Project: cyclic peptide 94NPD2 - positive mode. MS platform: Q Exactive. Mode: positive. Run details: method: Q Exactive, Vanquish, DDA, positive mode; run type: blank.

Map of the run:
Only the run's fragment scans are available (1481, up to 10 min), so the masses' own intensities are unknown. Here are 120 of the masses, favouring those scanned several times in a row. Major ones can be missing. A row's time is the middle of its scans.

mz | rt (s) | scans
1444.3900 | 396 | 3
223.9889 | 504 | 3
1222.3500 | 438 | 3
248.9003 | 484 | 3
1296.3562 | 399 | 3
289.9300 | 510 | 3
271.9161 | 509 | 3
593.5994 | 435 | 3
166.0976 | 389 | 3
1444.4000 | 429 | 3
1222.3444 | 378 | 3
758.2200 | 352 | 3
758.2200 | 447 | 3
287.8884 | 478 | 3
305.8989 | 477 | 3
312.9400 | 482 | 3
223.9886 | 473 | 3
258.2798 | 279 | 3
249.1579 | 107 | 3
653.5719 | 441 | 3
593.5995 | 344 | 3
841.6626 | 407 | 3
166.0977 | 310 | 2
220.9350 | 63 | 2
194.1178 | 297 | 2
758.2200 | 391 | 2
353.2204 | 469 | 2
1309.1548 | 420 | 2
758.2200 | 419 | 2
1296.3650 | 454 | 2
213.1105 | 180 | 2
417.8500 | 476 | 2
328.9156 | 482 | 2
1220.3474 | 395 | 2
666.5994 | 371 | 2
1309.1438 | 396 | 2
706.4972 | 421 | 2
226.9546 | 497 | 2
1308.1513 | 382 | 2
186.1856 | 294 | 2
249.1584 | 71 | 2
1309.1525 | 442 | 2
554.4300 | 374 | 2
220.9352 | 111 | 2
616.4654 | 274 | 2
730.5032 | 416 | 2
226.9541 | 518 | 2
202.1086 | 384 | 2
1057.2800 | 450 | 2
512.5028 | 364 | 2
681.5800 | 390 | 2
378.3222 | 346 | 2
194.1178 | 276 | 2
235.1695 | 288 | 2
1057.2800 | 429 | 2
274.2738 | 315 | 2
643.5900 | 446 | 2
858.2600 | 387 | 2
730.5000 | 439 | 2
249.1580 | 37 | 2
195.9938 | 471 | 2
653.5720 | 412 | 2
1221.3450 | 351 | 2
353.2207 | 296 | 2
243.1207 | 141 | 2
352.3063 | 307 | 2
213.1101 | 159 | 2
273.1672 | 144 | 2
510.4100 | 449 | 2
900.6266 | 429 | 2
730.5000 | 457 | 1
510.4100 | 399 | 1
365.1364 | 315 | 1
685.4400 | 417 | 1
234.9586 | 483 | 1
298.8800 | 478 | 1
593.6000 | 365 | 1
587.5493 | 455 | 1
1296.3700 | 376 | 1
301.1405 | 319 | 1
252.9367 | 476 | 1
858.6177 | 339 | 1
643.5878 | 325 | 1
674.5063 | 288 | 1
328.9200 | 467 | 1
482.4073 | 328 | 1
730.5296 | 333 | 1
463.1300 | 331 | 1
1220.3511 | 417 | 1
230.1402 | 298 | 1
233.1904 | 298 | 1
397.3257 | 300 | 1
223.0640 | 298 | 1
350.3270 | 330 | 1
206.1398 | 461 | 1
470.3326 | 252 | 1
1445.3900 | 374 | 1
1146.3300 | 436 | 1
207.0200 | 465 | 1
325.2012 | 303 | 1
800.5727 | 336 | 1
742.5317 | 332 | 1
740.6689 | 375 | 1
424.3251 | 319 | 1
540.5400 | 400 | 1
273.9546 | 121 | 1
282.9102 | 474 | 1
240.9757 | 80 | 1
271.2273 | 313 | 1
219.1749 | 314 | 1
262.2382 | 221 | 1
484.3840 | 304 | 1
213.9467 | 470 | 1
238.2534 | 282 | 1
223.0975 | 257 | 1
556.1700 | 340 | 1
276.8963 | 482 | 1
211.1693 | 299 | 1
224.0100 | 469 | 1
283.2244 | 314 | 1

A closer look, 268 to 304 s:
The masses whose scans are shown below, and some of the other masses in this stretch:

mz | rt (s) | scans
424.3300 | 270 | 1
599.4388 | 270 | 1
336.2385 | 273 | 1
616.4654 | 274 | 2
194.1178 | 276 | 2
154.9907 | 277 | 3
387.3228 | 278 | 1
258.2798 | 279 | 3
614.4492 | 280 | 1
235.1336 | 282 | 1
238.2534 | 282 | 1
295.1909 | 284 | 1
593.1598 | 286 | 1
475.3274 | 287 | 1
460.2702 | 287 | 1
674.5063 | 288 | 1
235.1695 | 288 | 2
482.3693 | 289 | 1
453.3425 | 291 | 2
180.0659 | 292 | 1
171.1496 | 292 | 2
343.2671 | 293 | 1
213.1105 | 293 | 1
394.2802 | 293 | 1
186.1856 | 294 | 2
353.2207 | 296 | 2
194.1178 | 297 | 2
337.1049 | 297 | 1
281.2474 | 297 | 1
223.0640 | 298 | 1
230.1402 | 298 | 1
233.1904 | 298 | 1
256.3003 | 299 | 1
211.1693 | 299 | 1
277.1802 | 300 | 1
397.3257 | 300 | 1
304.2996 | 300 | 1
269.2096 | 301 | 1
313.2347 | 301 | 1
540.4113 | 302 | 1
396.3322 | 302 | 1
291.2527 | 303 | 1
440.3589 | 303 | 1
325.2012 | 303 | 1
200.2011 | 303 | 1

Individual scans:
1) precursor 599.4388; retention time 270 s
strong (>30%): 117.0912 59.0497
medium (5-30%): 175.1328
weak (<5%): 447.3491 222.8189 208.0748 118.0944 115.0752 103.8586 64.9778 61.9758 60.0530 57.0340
Putatively PPG (10) (C30H62O11, [M+H]+): CC(O)COC(C)COC(C)COC(C)COC(C)COC(C)COC(C)COC(C)COC(C)COC(C)CO A positional isomer or stereoisomer could give the same spectrum. Compound class: Organic oxygen compounds > Organooxygen compounds.
Peak assignments:
  175.1328: C9H19O3+
  117.0912: C6H13O2+
  115.0752: C6H11O2+
  59.0497: C3H7O+
  57.0340: C3H5O+

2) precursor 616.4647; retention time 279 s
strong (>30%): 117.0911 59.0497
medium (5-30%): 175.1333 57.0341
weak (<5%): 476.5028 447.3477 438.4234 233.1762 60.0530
Elutes with scan 1, and together they fit one molecule, C30H62O11, as [M+H]+ there and [M+NH4]+ here. [M+NH4]+ of C30H62O11, probably PPG (10), CC(O)COC(C)COC(C)COC(C)COC(C)COC(C)COC(C)COC(C)COC(C)COC(C)CO. (p = 0.81). Likely class: Organooxygen compounds.
Peak assignments:
  175.1333: C9H19O3+
  117.0911: C6H13O2+
  59.0497: C3H7O+
  57.0341: C3H5O+
Candidates for C30H62O11 [M+NH4]+, with the chance of each:
  PPG (10), CC(O)COC(C)COC(C)COC(C)COC(C)COC(C)COC(C)COC(C)COC(C)COC(C)CO (81%)
  CC(O)COC(C)COC(C)COC(C)COC(C)COCC(C)OCC(C)OCC(C)OCC(C)OCC(C)O (6%)
  something else (13%)

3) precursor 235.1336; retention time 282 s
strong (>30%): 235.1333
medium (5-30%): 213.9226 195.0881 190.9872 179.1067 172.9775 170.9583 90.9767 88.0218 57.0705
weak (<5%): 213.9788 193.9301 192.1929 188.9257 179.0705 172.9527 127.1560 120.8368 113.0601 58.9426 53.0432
Best ion formula, uncertain: C14H19O3+.

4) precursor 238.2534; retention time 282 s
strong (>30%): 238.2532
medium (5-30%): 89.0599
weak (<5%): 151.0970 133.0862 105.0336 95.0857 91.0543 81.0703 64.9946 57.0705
Best ion formula, uncertain: C16H32N+. This ion alone may not settle the call.

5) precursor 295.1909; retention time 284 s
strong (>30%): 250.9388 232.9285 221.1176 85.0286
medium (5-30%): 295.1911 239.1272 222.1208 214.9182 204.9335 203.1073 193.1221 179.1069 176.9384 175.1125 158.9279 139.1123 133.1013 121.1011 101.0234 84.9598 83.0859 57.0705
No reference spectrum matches. No formula scored well. Losses from the precursor: C4H8 to 239.1272. By mass alone: 83.0859 C6H11+, 57.0705 C4H9+.

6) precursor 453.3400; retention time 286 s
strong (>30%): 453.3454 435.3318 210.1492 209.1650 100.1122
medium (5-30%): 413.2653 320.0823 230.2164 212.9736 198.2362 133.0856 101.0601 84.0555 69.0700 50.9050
Best ion formula, uncertain: C24H45N4O4+. (p = 0.76).
Peak assignments:
  453.3454: precursor
  435.3318: C24H43N4O3+ loss of H2O
  210.1492: C12H20NO2+
  209.1650: C12H21N2O+
  101.0601: C5H9O2+
  100.1122: C6H14N+
  84.0555: C3H6N3+
  69.0700: C5H9+

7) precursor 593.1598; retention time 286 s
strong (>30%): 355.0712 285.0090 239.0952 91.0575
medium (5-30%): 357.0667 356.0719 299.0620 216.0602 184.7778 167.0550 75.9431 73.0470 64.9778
Likely siloxane background ion. (p = 0.95)

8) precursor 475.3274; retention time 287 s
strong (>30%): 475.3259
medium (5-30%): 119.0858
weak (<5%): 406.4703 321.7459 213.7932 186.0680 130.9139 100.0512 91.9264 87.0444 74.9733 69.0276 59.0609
Likely formula C24H44N4O4 ([M+Na]+, ion C24H44N4NaO4+). This ion alone may not settle the call. (p = 0.71).
Peak assignments:
  475.3259: precursor
  119.0858: C9H11+
  100.0512: C3H6N3O+
  87.0444: C4H7O2+
  59.0609: C2H7N2+

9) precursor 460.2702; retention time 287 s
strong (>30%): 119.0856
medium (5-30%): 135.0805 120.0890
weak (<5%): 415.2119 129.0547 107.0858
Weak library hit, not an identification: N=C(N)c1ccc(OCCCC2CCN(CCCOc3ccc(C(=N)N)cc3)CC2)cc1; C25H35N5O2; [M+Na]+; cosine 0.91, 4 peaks. No formula scored well.

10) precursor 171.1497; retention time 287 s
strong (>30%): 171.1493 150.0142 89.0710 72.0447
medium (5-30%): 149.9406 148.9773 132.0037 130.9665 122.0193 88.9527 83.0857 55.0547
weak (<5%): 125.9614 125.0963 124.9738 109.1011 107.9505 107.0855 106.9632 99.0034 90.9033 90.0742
Tentatively 3-Cyclohexyl-1,1-dimethylurea, CN(C)C(=O)NC1CCCCC1 (C9H18N2O, [M+H]+). (p = 0.61).
Peak assignments:
  171.1493: precursor
  109.1011: C8H13+ loss of CH6N2O
  107.0855: C8H11+
  89.0710: C3H9N2O+ loss of C6H10
  83.0857: C6H11+ loss of C3H8N2O
  72.0447: C3H6NO+ loss of C6H13N
  55.0547: C4H7+
Candidates for C9H18N2O [M+H]+, with the chance of each:
  3-Cyclohexyl-1,1-dimethylurea, CN(C)C(=O)NC1CCCCC1 (61%)
  something else (39%)

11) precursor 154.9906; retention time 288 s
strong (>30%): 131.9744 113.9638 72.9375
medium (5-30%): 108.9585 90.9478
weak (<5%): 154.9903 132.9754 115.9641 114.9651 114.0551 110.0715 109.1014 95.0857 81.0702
Likely inorganic or metal-containing ion. (p = 0.80)

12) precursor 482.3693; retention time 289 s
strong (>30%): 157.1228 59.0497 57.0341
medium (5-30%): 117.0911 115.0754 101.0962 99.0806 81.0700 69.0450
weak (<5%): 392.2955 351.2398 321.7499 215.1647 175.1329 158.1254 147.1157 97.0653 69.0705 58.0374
Likely formula C24H48O8 ([M+NH4]+, ion C24H52NO8+). (p = 0.88). Likely class: Organooxygen compounds.
Peak assignments:
  157.1228: C9H17O2+
  117.0911: C6H13O2+
  115.0754: C6H11O2+
  101.0962: C6H13O+
  99.0806: C6H11O+
  81.0700: C6H9+
  59.0497: C3H7O+
  57.0341: C3H5O+
Candidates for C24H48O8 [M+NH4]+, with the chance of each:
  C=CCOCC(C)OCC(C)OCC(C)OCC(C)OCC(C)OCC(C)OCC(C)O (in silico) (22%)
  something else (78%)

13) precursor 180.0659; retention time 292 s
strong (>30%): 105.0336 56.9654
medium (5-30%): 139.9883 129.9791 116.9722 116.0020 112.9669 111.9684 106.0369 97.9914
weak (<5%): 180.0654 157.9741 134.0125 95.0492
Ion formula C9H10NO3+; adduct and structure open. Much of the strong signal is not assigned to this ion.

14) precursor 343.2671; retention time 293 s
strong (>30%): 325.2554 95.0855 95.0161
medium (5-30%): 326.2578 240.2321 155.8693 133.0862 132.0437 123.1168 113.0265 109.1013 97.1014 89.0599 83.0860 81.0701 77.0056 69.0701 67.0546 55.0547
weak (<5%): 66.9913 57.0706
Best ion formula, uncertain: C20H39O2S+. (p = 0.62).
Peak assignments:
  325.2554: C20H37OS+ loss of H2O
  123.1168: C9H15+
  109.1013: C8H13+
  97.1014: C7H13+
  95.0855: C7H11+
  95.0161: C2H7O2S+
  83.0860: C6H11+
  81.0701: C6H9+
  77.0056: C2H5OS+
  69.0701: C5H9+
  67.0546: C5H7+
  57.0706: C4H9+
  55.0547: C4H7+
Candidates for C20H38O2S [M+H]+, with the chance of each:
  CCCCCC=CCC=CCCCCCCCCS(=O)CCO (in silico) (16%)
  something else (84%)

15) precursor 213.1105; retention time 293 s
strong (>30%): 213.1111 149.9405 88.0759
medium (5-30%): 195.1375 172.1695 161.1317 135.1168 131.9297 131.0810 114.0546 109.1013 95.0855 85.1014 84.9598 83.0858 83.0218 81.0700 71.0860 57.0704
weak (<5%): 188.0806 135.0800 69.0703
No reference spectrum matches. No formula scored well. By mass alone: 88.0759 C4H10NO+, 85.1014 C6H13+, 83.0858 C6H11+, 71.0860 C5H11+, 57.0704 C4H9+.

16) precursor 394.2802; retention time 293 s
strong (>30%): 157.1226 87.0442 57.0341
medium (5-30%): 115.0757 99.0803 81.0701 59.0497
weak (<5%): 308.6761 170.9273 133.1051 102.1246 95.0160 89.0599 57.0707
Best ion formula, uncertain: C19H40NO7+. (p = 0.50).
Peak assignments:
  157.1226: C9H17O2+
  115.0757: C6H11O2+
  99.0803: C6H11O+
  87.0442: C4H7O2+
  81.0701: C6H9+
  59.0497: C3H7O+
  57.0341: C3H5O+

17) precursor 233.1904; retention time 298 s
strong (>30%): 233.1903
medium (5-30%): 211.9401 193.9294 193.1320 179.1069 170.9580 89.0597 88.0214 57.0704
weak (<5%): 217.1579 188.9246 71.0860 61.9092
Best ion formula, uncertain: C16H25O+. A better scan would help confirm this.

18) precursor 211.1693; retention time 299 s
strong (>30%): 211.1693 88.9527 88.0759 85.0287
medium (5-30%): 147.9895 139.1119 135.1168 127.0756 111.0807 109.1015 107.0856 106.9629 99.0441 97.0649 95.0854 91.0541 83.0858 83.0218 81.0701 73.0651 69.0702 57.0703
Ion formula C13H23O2+; adduct and structure open. (p = 1.00).
Peak assignments:
  211.1693: precursor
  139.1119: C9H15O+ loss of C4H8O
  135.1168: C10H15+ loss of C3H8O2
  127.0756: C7H11O2+ loss of C6H12
  111.0807: C7H11O+
  109.1015: C8H13+
  107.0856: C8H11+
  99.0441: C5H7O2+
  97.0649: C6H9O+
  95.0854: C7H11+
  91.0541: C7H7+
  85.0287: C4H5O2+
  83.0858: C6H11+
  81.0701: C6H9+
  73.0651: C4H9O+
  69.0702: C5H9+
  57.0703: C4H9+

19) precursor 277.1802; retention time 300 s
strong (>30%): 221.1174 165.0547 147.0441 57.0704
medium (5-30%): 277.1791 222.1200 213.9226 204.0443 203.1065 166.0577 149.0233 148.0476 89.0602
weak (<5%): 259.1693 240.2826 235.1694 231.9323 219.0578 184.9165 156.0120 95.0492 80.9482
Tentatively 3,5-Di-tert-butyl-4-hydroxycinnamic acid, (E)-, CC(C)(C)c1cc(C=CC(=O)O)cc(C(C)(C)C)c1O (C17H24O3, [M+H]+). (p = 0.70). Likely class: Cinnamic acids and derivatives.
Peak assignments:
  277.1791: precursor
  259.1693: C17H23O2+ loss of H2O
  235.1694: C15H23O2+ loss of C2H2O
  221.1174: C13H17O3+ loss of C4H8
  203.1065: C13H15O2+ loss of C4H10O
  165.0547: C9H9O3+
  149.0233: C8H5O3+
  147.0441: C9H7O2+
  57.0704: C4H9+
Candidates for C17H24O3 [M+H]+, with the chance of each:
  3,5-Di-tert-butyl-4-hydroxycinnamic acid, (E)-, CC(C)(C)c1cc(C=CC(=O)O)cc(C(C)(C)C)c1O (70%)
  6,8-ditert-butyl-2-hydroxy-2,3-dihydrochromen-4-one, CC(C)(C)c1cc2c(c(C(C)(C)C)c1)OC(O)CC2=O (4%)
  something else (26%)

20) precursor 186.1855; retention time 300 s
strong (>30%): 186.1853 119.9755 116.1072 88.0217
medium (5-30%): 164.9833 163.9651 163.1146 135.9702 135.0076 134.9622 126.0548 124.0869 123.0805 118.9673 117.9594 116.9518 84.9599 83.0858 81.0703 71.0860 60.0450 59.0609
Best ion formula, uncertain: C11H24NO+. A better scan would help confirm this. Much of the strong signal is not assigned to this ion.

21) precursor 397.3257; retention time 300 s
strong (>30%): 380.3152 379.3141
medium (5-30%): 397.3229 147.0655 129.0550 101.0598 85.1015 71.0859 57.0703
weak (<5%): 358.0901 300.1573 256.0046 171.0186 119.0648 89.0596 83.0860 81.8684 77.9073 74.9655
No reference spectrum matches. Formula candidates: C26H41N2O+ 0.21. Losses from the precursor: H2O to 379.3141. By mass alone: 85.1015 C6H13+, 71.0859 C5H11+, 57.0703 C4H9+.

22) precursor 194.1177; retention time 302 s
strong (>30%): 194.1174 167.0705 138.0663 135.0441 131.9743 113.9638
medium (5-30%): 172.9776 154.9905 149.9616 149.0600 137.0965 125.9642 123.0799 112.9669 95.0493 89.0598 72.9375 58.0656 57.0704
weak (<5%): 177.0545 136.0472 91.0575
Likely formula C11H15NO2 ([M+H]+, ion C11H16NO2+).

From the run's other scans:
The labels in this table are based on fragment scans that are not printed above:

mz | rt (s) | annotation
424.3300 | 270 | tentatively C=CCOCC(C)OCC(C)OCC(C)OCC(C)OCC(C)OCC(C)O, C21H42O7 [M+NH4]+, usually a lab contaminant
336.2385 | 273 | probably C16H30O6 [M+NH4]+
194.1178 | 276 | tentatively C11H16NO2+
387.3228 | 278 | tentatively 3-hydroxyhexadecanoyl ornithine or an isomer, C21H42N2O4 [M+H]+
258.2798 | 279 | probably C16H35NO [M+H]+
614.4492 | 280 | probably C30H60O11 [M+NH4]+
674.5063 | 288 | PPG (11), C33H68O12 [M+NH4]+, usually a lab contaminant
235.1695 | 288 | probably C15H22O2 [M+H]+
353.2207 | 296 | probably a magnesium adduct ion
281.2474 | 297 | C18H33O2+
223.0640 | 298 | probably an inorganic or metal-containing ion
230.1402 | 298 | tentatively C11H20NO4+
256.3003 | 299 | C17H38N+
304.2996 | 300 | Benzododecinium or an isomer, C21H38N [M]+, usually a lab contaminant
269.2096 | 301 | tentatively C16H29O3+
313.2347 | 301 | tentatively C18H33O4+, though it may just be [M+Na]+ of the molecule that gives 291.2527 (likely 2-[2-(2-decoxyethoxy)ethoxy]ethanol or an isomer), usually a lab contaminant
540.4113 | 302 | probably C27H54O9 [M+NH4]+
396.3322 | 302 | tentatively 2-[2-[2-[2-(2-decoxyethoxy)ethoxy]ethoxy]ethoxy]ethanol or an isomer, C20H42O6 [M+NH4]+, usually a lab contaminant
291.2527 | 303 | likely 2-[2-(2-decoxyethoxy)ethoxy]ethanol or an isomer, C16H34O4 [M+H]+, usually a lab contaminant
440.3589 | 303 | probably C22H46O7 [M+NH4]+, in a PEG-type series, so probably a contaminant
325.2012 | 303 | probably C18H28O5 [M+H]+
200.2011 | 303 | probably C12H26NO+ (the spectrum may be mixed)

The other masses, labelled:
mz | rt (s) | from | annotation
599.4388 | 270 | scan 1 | putatively PPG (10), C30H62O11 [M+H]+, usually a lab contaminant
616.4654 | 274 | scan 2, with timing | probably [M+NH4]+ of the molecule that gives 599.4388 (putatively PPG (10)), usually a lab contaminant
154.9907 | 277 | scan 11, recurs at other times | probably an inorganic or metal-containing ion (perhaps background, or a peak's tail)
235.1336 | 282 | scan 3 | tentatively C14H19O3+
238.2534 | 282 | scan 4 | tentatively C16H32N+
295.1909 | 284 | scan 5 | unknown
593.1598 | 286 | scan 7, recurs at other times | probably a siloxane background ion (perhaps background, or a peak's tail)
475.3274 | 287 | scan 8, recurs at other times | probably C24H44N4O4 [M+Na]+ (perhaps background, or a peak's tail)
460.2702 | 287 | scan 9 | unknown
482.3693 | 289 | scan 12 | probably C24H48O8 [M+NH4]+
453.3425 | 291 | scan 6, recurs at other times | tentatively C24H45N4O4+ (perhaps background, or a peak's tail)
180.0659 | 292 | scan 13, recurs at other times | probably C9H10NO3+ (the spectrum may be mixed) (perhaps background, or a peak's tail)
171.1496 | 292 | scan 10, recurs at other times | tentatively 3-Cyclohexyl-1,1-dimethylurea, C9H18N2O [M+H]+ (perhaps background, or a peak's tail)
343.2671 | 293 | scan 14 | tentatively C20H39O2S+
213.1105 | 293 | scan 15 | unknown
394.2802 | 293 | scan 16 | tentatively C19H40NO7+
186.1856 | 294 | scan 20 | tentatively C11H24NO+ (the spectrum may be mixed)
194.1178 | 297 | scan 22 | probably C11H15NO2 [M+H]+
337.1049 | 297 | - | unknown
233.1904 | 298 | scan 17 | tentatively C16H25O+
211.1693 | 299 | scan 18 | C13H23O2+
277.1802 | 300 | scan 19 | tentatively 3,5-Di-tert-butyl-4-hydroxycinnamic acid, (E)-, C17H24O3 [M+H]+, usually a lab contaminant
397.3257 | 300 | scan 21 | unknown

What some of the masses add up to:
- At 270 s, 2 masses probably come from one molecule, putatively PPG (10) (C30H62O11), usually a lab contaminant: 599.4388 [M+H]+ and 616.4654 [M+NH4]+.